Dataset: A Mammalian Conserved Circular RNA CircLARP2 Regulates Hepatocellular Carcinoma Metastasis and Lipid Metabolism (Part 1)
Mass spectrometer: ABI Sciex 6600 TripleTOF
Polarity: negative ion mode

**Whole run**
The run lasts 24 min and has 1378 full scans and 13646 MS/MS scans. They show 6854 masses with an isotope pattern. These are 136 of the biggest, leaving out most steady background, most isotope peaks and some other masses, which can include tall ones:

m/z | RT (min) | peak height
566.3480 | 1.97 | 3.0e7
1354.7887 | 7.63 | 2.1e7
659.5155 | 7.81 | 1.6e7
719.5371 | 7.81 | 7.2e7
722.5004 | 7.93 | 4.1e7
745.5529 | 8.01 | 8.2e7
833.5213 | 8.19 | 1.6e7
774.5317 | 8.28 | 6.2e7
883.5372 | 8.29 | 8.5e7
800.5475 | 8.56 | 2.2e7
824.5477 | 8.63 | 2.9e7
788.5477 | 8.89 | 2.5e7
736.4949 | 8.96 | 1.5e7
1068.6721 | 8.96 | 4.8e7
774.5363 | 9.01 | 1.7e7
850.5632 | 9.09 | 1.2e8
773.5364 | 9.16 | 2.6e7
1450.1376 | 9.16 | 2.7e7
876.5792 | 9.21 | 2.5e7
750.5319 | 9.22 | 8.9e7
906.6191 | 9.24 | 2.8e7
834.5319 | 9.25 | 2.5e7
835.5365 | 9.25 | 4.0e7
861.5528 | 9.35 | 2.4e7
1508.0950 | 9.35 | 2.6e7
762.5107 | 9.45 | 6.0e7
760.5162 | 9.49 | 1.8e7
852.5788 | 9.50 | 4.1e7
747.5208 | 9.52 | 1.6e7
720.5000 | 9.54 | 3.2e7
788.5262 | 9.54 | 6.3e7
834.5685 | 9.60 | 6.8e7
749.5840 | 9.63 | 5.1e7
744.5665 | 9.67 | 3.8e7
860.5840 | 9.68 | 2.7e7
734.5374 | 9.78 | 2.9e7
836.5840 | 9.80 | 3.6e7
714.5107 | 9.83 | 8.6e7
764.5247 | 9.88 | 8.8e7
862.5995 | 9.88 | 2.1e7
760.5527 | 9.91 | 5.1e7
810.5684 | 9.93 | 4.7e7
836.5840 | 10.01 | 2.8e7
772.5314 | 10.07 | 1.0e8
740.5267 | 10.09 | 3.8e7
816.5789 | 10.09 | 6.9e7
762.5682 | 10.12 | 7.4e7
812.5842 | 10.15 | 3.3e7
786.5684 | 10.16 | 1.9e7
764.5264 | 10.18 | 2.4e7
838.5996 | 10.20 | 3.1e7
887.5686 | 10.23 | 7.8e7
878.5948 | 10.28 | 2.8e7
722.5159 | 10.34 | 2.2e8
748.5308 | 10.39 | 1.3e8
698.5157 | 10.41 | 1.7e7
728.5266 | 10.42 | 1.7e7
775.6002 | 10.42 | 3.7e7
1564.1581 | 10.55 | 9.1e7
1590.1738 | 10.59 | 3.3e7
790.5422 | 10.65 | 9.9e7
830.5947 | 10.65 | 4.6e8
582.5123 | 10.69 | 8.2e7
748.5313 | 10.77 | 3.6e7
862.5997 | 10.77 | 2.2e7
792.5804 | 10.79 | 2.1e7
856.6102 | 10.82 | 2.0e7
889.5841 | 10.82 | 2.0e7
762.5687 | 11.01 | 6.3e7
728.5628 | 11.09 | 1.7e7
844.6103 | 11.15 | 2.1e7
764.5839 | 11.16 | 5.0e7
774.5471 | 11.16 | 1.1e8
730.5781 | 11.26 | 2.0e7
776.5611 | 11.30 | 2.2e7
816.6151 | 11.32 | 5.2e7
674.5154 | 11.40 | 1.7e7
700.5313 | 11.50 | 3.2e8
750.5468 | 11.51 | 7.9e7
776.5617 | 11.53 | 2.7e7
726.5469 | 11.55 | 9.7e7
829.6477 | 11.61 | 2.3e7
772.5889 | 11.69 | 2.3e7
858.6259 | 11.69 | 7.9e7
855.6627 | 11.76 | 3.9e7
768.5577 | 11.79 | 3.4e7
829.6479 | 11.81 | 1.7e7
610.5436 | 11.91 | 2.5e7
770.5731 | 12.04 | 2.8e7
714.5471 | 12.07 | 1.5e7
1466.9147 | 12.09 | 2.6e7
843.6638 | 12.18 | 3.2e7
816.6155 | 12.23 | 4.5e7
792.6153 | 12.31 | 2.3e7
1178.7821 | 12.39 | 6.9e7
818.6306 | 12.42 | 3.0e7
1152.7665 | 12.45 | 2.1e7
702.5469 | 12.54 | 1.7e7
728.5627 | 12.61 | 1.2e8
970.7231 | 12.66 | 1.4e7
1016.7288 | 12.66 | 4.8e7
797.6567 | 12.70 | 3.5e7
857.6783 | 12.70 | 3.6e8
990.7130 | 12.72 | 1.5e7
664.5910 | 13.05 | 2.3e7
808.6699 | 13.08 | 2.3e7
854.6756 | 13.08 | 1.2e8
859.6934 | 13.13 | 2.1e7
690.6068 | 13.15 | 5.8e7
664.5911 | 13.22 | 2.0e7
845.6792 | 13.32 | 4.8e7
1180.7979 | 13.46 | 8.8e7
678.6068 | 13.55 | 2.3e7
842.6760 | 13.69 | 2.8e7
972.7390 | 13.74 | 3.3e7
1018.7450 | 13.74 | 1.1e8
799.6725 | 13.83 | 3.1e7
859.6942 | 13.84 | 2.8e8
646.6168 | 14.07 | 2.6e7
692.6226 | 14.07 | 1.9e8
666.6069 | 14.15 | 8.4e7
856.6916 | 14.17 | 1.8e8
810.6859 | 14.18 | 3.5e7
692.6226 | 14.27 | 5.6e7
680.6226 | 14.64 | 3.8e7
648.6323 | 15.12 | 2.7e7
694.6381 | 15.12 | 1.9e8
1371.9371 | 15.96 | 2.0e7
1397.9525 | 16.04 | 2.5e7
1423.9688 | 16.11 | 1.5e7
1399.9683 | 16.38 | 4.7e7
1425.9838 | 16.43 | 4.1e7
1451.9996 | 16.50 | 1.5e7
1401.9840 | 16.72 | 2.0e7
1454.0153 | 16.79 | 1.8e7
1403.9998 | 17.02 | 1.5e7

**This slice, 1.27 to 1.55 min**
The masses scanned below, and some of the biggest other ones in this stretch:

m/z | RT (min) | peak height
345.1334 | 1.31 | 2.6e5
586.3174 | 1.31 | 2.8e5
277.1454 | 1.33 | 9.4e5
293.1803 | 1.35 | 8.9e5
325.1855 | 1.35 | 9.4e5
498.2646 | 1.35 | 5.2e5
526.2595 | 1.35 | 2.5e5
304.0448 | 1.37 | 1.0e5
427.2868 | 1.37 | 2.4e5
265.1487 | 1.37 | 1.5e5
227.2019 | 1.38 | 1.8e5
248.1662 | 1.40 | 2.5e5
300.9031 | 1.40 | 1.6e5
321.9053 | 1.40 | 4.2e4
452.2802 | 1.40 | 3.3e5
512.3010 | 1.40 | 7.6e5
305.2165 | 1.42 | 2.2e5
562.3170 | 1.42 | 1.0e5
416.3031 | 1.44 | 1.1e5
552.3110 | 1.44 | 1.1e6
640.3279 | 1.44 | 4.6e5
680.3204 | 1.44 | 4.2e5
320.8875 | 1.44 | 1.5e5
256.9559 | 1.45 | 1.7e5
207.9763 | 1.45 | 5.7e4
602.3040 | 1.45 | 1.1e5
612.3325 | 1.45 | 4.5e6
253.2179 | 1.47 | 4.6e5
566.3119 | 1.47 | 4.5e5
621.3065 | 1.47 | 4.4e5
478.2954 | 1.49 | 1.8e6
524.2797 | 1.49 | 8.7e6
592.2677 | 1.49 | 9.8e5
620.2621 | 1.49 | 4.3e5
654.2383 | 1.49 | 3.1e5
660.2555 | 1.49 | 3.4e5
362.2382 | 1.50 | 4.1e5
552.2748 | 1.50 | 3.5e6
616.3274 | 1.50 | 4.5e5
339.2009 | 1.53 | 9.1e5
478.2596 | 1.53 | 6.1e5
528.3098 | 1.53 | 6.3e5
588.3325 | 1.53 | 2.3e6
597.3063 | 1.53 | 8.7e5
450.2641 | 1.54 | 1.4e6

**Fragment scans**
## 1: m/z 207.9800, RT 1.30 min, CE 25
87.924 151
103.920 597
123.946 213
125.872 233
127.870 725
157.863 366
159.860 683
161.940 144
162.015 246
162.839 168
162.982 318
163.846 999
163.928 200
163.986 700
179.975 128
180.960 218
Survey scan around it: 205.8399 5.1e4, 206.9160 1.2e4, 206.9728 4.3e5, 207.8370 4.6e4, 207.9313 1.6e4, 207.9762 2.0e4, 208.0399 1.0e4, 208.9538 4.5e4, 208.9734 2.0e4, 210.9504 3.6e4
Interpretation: Reads as inorganic or metal-containing ion.

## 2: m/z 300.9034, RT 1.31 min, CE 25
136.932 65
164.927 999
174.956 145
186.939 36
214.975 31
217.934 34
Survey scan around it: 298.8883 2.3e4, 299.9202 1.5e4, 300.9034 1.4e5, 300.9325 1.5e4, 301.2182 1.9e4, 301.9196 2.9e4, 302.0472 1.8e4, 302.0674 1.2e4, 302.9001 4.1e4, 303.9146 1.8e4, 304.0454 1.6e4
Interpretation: Reads as inorganic or metal-containing ion.

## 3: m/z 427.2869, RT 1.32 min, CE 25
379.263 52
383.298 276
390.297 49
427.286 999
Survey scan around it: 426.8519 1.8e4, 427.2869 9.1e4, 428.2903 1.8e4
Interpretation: Ion C27H39O4-, likely [M-H]- of C27H40O4; structure open.
Candidates for C27H40O4 [M-H]-, with the chance of each:
  Comnastin a, CC1CCC2(C)C(CCC3(C)C2CCC3(C)CO)C1(C)Cc1cc(C(=O)O)ccc1O 0.07
  CC(C)CCCC(C)C1CCC2C3C(=O)C4CC(C)(C(C(=O)O)=CC4=O)C3CCC12C 0.03
  CC(CCC(=O)O)C1CCC2(C)C3=C(CCC12C)C1(C)CCC(=O)C(C)(C)C1CC3=O 0.03
  not listed 0.87
Peak formulas, by exact mass:
  383.298 = C26H39O2- loss of CO2
  427.286 = C27H39O4- precursor

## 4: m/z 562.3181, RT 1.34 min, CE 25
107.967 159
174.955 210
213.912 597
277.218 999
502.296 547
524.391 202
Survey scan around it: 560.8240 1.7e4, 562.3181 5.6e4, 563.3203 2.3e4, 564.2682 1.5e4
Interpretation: Lipid: LPC 18:3 (C26H48NO7P, [M+HCOO]-).
Peak formulas, by exact mass:
  277.218 = C18H29O2-
  502.296 = C25H45NO7P- loss of C2H4O2

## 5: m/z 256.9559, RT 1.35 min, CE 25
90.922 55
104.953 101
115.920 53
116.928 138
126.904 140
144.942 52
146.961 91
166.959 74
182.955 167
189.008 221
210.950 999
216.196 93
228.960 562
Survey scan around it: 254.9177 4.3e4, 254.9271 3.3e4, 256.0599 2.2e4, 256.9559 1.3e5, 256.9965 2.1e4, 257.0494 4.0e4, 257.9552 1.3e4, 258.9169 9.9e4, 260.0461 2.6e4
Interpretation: Reads as inorganic or metal-containing ion.

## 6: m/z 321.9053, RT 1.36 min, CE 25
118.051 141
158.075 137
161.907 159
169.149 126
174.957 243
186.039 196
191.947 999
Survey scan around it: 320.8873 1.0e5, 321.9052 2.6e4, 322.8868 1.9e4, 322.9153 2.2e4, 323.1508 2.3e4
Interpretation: Reads as inorganic or metal-containing ion.

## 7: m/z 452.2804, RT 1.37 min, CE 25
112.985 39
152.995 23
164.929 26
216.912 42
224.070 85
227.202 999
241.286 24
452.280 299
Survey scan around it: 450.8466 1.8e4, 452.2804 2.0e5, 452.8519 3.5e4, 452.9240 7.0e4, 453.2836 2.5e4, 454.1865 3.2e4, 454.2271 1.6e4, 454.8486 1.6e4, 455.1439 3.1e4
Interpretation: Ion C21H43NO7P-, likely [M-H]- of C21H44NO7P; structure open. Class: Glycerophospholipids.
Peak formulas, by exact mass:
  224.070 = C7H15NO5P-
  227.202 = C14H27O2-
  452.280 = C21H43NO7P- precursor

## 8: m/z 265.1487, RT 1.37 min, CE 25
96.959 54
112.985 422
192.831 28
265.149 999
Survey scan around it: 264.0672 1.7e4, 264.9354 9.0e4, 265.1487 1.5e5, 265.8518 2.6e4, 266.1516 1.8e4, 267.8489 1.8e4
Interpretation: Reads as inorganic or metal-containing ion. A better scan would help confirm this.

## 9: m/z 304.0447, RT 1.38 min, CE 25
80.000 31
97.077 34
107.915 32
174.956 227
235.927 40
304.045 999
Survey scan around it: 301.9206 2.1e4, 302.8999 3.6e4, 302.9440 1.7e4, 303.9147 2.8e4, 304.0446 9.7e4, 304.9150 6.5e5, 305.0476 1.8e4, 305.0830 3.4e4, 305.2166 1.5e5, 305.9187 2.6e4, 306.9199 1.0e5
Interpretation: Reads as inorganic or metal-containing ion.

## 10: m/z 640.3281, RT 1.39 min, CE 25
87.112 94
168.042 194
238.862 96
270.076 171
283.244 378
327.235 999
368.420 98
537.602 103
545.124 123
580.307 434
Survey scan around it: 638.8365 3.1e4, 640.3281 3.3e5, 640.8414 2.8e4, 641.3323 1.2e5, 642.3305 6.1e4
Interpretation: Neutral losses: C2H4O2 to 580.307.

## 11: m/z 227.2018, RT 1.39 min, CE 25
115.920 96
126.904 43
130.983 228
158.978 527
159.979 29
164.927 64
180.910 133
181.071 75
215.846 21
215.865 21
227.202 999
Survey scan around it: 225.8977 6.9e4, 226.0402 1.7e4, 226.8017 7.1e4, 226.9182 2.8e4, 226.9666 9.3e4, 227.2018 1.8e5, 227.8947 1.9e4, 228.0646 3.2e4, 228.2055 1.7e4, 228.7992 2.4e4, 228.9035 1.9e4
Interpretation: Elutes with scan 7, which has this ion among its fragments, so it may be a piece broken off in the ion source. Without that clue: The ion is C14H27O2-. Possibly formed in the source. The spectrum may be mixed.

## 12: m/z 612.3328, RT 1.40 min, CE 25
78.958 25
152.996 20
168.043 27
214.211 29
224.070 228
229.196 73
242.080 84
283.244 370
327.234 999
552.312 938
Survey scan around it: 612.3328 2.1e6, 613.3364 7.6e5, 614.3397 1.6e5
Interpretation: Lipid: LPC 22:6 (C30H50NO7P, [M+HCOO]-).
Peak formulas, by exact mass:
  224.070 = C7H15NO5P-
  229.196 = C17H25-
  242.080 = C7H17NO6P-
  283.244 = C21H31-
  327.234 = C22H31O2-
  552.312 = C29H47NO7P- loss of C2H4O2

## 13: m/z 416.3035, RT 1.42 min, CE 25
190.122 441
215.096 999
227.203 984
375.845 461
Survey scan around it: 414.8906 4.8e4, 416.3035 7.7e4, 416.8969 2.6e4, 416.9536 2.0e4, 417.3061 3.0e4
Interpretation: Ion formula probably C22H42NO6-. A better scan would help confirm this.

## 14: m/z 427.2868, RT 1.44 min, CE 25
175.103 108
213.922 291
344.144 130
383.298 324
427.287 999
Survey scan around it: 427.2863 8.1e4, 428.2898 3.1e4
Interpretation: Ion formula probably C27H39O4-.

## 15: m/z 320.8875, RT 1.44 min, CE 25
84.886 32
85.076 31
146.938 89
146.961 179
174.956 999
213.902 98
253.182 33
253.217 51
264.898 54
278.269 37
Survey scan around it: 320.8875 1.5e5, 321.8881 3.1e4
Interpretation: Reads as inorganic or metal-containing ion.

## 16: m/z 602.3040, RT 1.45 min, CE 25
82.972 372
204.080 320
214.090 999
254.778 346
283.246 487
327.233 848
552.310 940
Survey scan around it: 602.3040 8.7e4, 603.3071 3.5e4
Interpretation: Appears at about the same time as scan 12, and the two masses fit one molecule, C30H50NO7P, as [M+HCOO]- there and [M+Cl]- here. Tentatively the lipid LPC 22:6 (C30H50NO7P, [M+Cl]-). A better scan would help confirm this.
Peak formulas, by exact mass:
  327.233 = C22H31O2-
  552.310 = C29H47NO7P- loss of CH3Cl

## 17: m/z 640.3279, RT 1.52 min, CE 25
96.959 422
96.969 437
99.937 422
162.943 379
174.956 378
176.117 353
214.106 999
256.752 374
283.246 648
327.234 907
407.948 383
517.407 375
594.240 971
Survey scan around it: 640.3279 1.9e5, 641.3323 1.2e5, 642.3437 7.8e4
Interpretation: Ion formula probably C32H51NO10P-. Some main peaks are unassigned, so the spectrum may be mixed.

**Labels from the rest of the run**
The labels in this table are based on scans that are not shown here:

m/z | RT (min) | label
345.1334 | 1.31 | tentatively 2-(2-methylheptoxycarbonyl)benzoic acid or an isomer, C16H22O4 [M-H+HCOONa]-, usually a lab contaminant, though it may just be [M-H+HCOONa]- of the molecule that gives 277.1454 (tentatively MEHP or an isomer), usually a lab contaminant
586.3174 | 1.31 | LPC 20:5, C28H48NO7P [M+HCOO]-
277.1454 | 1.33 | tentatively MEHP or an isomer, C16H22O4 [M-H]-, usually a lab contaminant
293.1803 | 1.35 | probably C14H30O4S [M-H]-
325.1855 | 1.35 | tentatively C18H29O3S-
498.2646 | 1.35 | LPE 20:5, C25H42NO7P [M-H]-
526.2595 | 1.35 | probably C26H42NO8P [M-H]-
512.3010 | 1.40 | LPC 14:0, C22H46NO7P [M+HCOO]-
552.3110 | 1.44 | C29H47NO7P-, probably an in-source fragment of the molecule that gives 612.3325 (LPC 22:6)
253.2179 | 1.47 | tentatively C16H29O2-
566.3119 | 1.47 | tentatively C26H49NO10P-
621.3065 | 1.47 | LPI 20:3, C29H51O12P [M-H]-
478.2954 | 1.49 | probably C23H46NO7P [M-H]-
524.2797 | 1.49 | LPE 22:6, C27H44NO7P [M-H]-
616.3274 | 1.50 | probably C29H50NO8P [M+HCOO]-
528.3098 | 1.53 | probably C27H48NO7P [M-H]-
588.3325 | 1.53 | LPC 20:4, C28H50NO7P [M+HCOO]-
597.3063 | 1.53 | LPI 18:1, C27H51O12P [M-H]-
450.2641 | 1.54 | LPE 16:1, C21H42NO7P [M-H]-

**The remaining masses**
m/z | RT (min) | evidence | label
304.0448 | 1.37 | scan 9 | probably an inorganic or metal-containing ion
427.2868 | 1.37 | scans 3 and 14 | probably C27H40O4 [M-H]-
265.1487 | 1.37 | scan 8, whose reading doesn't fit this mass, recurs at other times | unassigned (perhaps background, or a peak's tail)
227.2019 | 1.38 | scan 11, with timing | C14H27O2-, probably an in-source fragment of the molecule that gives 452.2802 (C21H44NO7P)
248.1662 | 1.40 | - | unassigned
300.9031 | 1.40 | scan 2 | probably an inorganic or metal-containing ion
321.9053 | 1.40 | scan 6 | probably an inorganic or metal-containing ion
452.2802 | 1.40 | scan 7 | probably C21H44NO7P [M-H]-
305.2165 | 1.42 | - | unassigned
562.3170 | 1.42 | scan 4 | LPC 18:3, C26H48NO7P [M+HCOO]-
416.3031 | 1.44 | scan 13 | tentatively C22H42NO6-
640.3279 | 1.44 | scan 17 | tentatively C32H51NO10P- (the spectrum may be mixed)
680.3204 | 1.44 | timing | probably [M+HCOO+HCOONa]- of the molecule that gives 612.3325 (LPC 22:6)
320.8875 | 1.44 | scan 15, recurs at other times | probably an inorganic or metal-containing ion (perhaps background, or a peak's tail)
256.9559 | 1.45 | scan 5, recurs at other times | probably an inorganic or metal-containing ion (perhaps background, or a peak's tail)
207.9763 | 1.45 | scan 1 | probably an inorganic or metal-containing ion
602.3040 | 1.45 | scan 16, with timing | probably [M+Cl]- of the molecule that gives 612.3325 (LPC 22:6)
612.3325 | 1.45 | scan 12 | LPC 22:6, C30H50NO7P [M+HCOO]-
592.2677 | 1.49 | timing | probably [M-H+HCOONa]- of the molecule that gives 524.2797 (LPE 22:6)
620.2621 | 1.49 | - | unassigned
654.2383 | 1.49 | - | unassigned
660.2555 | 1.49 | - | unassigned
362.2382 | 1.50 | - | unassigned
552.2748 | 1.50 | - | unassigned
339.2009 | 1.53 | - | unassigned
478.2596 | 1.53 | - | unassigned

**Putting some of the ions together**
- At 1.40 min, 2 masses probably come from one molecule, C21H44NO7P: 452.2802 [M-H]- and 227.2019 fragment.
- At 1.45 min, 4 masses probably come from one molecule, LPC 22:6 (C30H50NO7P): 612.3325 [M+HCOO]-, 602.3040 [M+Cl]-, 680.3204 [M+HCOO+HCOONa]- and 552.3110 fragment.
- At 1.49 min, 2 masses probably come from one molecule, LPE 22:6 (C27H44NO7P): 524.2797 [M-H]- and 592.2677 [M-H+HCOONa]-.